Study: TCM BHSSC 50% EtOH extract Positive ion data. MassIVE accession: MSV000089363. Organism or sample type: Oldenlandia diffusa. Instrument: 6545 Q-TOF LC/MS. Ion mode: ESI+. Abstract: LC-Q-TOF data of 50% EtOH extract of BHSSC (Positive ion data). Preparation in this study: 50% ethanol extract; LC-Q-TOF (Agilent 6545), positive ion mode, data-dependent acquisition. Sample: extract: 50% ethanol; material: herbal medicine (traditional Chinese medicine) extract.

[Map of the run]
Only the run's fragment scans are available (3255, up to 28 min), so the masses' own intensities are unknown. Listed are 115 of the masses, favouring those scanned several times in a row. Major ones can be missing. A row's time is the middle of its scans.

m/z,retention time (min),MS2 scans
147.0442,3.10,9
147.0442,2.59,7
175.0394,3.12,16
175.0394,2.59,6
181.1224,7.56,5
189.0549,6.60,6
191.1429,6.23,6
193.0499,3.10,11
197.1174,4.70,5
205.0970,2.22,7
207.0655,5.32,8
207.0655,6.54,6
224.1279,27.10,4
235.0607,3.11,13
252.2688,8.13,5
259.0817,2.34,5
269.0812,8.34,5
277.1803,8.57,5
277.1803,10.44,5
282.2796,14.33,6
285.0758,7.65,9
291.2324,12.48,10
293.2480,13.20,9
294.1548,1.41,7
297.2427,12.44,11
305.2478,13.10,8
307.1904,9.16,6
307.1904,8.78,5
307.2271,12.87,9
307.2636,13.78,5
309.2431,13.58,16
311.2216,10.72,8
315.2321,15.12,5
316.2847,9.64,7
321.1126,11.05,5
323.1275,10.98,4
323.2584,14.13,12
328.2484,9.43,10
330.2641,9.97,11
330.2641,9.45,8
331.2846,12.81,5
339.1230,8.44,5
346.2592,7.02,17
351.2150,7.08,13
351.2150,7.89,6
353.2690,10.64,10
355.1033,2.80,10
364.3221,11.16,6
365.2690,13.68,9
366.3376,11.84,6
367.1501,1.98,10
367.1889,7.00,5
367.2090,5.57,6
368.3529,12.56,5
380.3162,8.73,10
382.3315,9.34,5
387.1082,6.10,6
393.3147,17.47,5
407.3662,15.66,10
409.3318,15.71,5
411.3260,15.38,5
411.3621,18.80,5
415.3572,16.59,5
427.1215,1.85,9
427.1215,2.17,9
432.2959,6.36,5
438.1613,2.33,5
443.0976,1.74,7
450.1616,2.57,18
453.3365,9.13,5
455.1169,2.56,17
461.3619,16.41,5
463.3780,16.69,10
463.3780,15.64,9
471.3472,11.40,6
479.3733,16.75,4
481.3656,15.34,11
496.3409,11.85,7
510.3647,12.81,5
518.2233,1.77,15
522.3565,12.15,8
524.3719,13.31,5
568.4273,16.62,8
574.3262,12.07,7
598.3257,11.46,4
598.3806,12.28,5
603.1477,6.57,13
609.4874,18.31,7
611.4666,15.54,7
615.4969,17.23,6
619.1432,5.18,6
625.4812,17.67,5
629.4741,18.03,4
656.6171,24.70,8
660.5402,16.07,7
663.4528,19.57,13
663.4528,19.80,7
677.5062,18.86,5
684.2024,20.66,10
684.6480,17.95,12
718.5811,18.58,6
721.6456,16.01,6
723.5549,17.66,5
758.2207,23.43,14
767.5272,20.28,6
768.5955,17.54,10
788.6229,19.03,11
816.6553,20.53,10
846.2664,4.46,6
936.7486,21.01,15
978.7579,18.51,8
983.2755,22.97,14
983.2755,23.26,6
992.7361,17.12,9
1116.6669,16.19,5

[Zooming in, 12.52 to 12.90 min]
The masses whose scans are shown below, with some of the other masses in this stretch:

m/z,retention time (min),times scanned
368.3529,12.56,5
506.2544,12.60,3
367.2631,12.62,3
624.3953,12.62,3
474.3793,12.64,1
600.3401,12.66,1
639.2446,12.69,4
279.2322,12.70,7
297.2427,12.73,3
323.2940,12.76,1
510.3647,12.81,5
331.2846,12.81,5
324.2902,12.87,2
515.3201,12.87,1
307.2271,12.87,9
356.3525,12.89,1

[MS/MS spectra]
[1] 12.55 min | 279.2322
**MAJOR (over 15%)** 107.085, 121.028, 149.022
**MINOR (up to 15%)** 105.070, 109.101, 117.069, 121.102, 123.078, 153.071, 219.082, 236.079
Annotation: Ion formula probably C18H31O2+. Much of the strong signal is not assigned to this ion.

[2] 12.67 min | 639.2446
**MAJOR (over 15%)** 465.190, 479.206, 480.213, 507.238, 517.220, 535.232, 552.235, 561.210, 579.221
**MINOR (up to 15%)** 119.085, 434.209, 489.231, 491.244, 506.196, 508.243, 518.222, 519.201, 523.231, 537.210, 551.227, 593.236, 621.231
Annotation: C35H35N4O8+; most likely C35H34N4O8 as [M+H]+. No structure assigned. Confidence 0.93. Class: Tetrapyrroles and derivatives.
Peaks: 119.085: C9H11+ | 434.209: C30H28NO2+ | 506.196: C32H28NO5+ | 537.210: C31H29N4O5+ | 551.227: C32H31N4O5+ | 561.210: C33H29N4O5+ | 579.221: C33H31N4O6+ | 593.236: C34H33N4O6+ | 621.231: C35H33N4O7+

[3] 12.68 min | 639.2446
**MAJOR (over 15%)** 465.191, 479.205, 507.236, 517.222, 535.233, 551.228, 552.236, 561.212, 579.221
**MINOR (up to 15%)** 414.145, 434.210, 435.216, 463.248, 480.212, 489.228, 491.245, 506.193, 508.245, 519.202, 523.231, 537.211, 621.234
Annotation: C35H35N4O8+; most likely C35H34N4O8 as [M+H]+. No structure assigned. Confidence 0.93.
Peaks: 434.210: C30H28NO2+ | 480.212: C26H30N3O6+ | 491.245: C31H31N4O2+ | 508.245: C33H34NO4+ | 537.211: C31H29N4O5+ | 551.228: C32H31N4O5+ | 552.236: C34H34NO6+ | 561.212: C33H29N4O5+ | 579.221: C33H31N4O6+ | 621.234: C35H33N4O7+

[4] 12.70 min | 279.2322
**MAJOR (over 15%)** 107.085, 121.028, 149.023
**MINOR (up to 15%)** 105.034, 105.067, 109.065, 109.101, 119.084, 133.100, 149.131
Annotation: C18H31O2+; most likely C18H30O2 as [M+H]+. No structure assigned. Much of the strong signal is not assigned to this ion.

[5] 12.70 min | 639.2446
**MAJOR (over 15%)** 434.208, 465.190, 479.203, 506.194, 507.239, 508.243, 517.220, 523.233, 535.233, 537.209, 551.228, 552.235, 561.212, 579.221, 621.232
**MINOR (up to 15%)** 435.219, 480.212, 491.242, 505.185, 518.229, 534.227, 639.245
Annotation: C35H35N4O8+; most likely C35H34N4O8 as [M+H]+. No structure assigned. Confidence 0.93.
Peaks: 479.203: C28H31O7+ | 480.212: C26H30N3O6+ | 506.194: C32H28NO5+ | 508.243: C31H32N4O3+• | 534.227: C34H32NO5+ | 551.228: C32H31N4O5+ | 561.212: C33H29N4O5+ | 579.221: C33H31N4O6+ | 621.232: C35H33N4O7+ | 639.245: C35H35N4O8+ (precursor)

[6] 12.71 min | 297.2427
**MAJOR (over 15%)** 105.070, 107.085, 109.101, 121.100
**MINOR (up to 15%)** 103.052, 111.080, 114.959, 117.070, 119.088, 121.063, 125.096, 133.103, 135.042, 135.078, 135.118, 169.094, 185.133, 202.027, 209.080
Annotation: Ion formula probably C18H33O3+. Another ion of the same compound would help confirm this. Confidence 0.89.
Peaks: 105.070: C8H9+ | 107.085: C8H11+ | 109.101: C8H13+ | 111.080: C7H11O+ | 117.070: C9H9+ | 125.096: C8H13O+

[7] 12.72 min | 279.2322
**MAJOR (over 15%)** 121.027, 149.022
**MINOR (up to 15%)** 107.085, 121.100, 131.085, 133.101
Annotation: Ion formula probably C18H31O2+. Much of the strong signal is not assigned to this ion.

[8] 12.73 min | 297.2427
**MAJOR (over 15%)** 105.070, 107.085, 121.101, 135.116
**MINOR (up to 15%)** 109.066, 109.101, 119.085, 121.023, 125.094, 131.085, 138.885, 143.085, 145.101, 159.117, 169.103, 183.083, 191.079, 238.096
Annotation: C18H33O3+; most likely C18H32O3 as [M+H]+. No structure assigned. Confidence 0.74.
Peaks: 105.070: C8H9+ | 107.085: C8H11+ | 109.101: C8H13+ | 119.085: C9H11+ | 131.085: C10H11+ | 135.116: C10H15+ | 143.085: C11H11+ | 145.101: C11H13+ | 159.117: C12H15+

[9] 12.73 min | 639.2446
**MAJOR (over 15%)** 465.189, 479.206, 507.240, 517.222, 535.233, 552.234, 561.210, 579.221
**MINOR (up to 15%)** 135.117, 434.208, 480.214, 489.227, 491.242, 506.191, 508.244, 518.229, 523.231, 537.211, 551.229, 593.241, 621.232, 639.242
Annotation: C35H35N4O8+; most likely C35H34N4O8 as [M+H]+. No structure assigned. Confidence 0.91.
Peaks: 135.117: C10H15+ | 506.191: C27H28N3O7+ | 507.240: C31H31N4O3+ | 537.211: C31H29N4O5+ | 551.229: C32H31N4O5+ | 561.210: C33H29N4O5+ | 579.221: C33H31N4O6+ | 593.241: C34H33N4O6+ | 621.232: C35H33N4O7+ | 639.242: C35H35N4O8+ (precursor)

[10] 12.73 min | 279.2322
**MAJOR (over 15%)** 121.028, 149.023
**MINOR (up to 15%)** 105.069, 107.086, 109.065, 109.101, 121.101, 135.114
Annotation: C18H31O2+; most likely C18H30O2 as [M+H]+. No structure assigned. Much of the strong signal is not assigned to this ion.

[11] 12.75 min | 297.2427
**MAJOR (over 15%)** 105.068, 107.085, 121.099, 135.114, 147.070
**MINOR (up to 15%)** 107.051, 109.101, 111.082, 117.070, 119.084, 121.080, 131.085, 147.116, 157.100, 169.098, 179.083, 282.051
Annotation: Ion formula probably C18H33O3+. Another ion of the same compound would help confirm this. Confidence 0.88.
Peaks: 107.085: C8H11+ | 109.101: C8H13+ | 117.070: C9H9+ | 131.085: C10H11+ | 147.116: C11H15+ | 157.100: C12H13+

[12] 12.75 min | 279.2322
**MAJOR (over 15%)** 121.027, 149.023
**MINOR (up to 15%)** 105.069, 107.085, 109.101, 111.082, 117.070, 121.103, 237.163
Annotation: C18H31O2+; most likely C18H30O2 as [M+H]+. No structure assigned. Much of the strong signal is not assigned to this ion.

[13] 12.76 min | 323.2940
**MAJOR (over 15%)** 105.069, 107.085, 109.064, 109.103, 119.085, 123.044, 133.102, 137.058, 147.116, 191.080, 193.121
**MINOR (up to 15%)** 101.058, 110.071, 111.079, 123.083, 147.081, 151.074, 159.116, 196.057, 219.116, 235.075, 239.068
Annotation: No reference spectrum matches. No confident formula. By mass alone: 119.085 C9H11+, 107.085 C8H11+, 105.069 C8H9+.

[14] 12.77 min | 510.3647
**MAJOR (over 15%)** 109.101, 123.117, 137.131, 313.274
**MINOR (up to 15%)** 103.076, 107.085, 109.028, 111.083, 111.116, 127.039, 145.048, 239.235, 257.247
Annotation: A weak lead: MGMG 16:0, C25H48O9, [M+NH4]+. Confidence 0.61.
Peaks: 103.076: C5H11O2+ | 107.085: C8H11+ | 109.028: C6H5O2+ | 109.101: C8H13+ | 111.116: C8H15+ | 123.117: C9H15+ | 127.039: C6H7O3+ | 137.131: C10H17+ | 239.235: C16H31O+ | 257.247: C16H33O2+ | 313.274: C19H37O3+

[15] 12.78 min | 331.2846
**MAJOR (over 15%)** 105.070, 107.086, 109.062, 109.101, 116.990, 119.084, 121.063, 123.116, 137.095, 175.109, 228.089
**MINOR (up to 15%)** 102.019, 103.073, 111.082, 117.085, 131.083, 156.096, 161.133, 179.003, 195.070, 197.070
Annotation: C19H39O4+; most likely C19H38O4 as [M+H]+. No structure assigned. Confidence 0.77.
Peaks: 105.070: C8H9+ | 107.086: C8H11+ | 109.101: C8H13+ | 123.116: C9H15+ | 137.095: C9H13O+ | 161.133: C12H17+

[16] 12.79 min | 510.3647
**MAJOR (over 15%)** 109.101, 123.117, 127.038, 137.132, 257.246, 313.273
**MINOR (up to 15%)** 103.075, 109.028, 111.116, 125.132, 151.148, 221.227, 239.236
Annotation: A weak lead: MGMG 16:0, C25H48O9, [M+NH4]+. Confidence 0.61.
Peaks: 103.075: C5H11O2+ | 109.028: C6H5O2+ | 109.101: C8H13+ | 111.116: C8H15+ | 123.117: C9H15+ | 125.132: C9H17+ | 127.038: C6H7O3+ | 137.132: C10H17+ | 151.148: C11H19+ | 221.227: C16H29+ | 239.236: C16H31O+ | 257.246: C16H33O2+ | 313.273: C19H37O3+

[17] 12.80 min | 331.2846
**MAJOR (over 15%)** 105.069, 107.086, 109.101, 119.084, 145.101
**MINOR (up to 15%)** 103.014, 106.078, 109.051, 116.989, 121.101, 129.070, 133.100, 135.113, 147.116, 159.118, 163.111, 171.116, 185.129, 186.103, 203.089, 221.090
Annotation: Ion formula probably C19H39O4+. Confidence 0.63.
Structure candidates for C19H38O4 [M+H]+, most likely first: methyl 9,12-dihydroxyoctadecanoate, CCCCCCC(O)CCC(O)CCCCCCCC(=O)OC (0.04) | methyl 9,10-dihydroxyoctadecanoate, CCCCCCCCC(O)C(O)CCCCCCCC(=O)OC (0.03) | methyl 9,11-dihydroxyoctadecanoate, CCCCCCCC(O)CC(O)CCCCCCCC(=O)OC (0.03) | something else (0.90)
Peaks: 105.069: C8H9+ | 107.086: C8H11+ | 109.101: C8H13+ | 119.084: C9H11+ | 145.101: C11H13+ | 147.116: C11H15+ | 163.111: C11H15O+

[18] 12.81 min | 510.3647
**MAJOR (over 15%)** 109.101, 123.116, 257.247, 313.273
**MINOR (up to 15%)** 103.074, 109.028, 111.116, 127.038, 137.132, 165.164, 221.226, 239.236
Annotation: A weak lead: MGMG 16:0, C25H48O9, [M+NH4]+. Confidence 0.61.
Peaks: 103.074: C5H11O2+ | 109.028: C6H5O2+ | 109.101: C8H13+ | 111.116: C8H15+ | 123.116: C9H15+ | 127.038: C6H7O3+ | 137.132: C10H17+ | 165.164: C12H21+ | 221.226: C16H29+ | 239.236: C16H31O+ | 257.247: C16H33O2+ | 313.273: C19H37O3+

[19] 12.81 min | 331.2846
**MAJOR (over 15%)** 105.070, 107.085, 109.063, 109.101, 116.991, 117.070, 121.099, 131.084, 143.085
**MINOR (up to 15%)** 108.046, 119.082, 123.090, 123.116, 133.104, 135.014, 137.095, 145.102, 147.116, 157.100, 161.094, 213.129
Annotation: C19H39O4+; most likely C19H38O4 as [M+H]+. No structure assigned. Confidence 0.72.
Peaks: 105.070: C8H9+ | 107.085: C8H11+ | 109.101: C8H13+ | 117.070: C9H9+ | 123.116: C9H15+ | 145.102: C11H13+ | 147.116: C11H15+

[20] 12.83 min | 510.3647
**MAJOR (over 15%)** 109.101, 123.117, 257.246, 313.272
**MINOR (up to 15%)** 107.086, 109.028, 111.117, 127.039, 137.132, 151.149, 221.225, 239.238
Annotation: A weak lead: MGMG 16:0, C25H48O9, [M+NH4]+. Confidence 0.61.
Peaks: 107.086: C8H11+ | 109.028: C6H5O2+ | 109.101: C8H13+ | 111.117: C8H15+ | 123.117: C9H15+ | 127.039: C6H7O3+ | 137.132: C10H17+ | 221.225: C16H29+ | 257.246: C16H33O2+ | 313.272: C19H37O3+

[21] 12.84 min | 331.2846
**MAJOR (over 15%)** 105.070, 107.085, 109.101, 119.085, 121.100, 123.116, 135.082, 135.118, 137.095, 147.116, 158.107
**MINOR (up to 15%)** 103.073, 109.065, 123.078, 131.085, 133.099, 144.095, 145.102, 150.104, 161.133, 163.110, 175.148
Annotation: C19H39O4+; most likely C19H38O4 as [M+H]+. No structure assigned. Confidence 0.75.
Peaks: 105.070: C8H9+ | 107.085: C8H11+ | 109.065: C7H9O+ | 109.101: C8H13+ | 119.085: C9H11+ | 123.116: C9H15+ | 131.085: C10H11+ | 145.102: C11H13+ | 147.116: C11H15+ | 163.110: C11H15O+ | 175.148: C13H19+

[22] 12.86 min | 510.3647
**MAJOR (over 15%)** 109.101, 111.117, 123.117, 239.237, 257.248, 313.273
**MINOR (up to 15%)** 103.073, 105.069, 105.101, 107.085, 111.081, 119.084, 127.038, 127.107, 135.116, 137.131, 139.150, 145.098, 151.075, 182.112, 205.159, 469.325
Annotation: A weak lead: MGMG 16:0, C25H48O9, [M+NH4]+. Confidence 0.58.
Peaks: 105.069: C8H9+ | 107.085: C8H11+ | 109.101: C8H13+ | 111.117: C8H15+ | 123.117: C9H15+ | 127.038: C6H7O3+ | 135.116: C10H15+ | 151.075: C9H11O2+ | 205.159: C14H21O+ | 239.237: C16H31O+ | 257.248: C16H33O2+ | 313.273: C19H37O3+

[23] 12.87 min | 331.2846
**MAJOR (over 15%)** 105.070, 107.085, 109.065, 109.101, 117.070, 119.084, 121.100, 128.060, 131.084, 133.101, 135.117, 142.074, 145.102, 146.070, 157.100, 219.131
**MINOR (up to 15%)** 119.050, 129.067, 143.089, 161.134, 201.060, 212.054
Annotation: Ion formula probably C19H39O4+. Confidence 0.87.
Peaks: 105.070: C8H9+ | 107.085: C8H11+ | 109.065: C7H9O+ | 109.101: C8H13+ | 117.070: C9H9+ | 119.084: C9H11+ | 135.117: C10H15+

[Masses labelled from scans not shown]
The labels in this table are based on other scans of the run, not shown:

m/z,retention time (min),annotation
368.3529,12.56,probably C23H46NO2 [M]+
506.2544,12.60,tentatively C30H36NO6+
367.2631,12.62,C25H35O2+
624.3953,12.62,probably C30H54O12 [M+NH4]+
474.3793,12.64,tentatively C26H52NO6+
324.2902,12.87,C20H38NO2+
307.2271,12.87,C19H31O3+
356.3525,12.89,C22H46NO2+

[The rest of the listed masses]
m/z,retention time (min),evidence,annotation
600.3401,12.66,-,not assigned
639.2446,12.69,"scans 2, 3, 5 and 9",probably C35H34N4O8 [M+H]+
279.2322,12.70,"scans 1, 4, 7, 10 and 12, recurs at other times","probably C18H30O2 [M+H]+ (the spectrum may be mixed) (perhaps background, or a peak's tail)"
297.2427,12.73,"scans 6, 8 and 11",probably C18H32O3 [M+H]+
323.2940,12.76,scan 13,not assigned
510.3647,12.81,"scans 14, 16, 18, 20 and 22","tentatively MGMG 16:0, C25H48O9 [M+NH4]+"
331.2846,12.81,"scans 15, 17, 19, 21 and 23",probably C19H38O4 [M+H]+
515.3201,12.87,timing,probably [M+Na]+ of the molecule that gives 510.3647 (tentatively MGMG 16:0)

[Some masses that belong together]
- At 12.81 min, 2 masses probably come from one molecule, tentatively MGMG 16:0 (C25H48O9): 510.3647 [M+NH4]+ and 515.3201 [M+Na]+.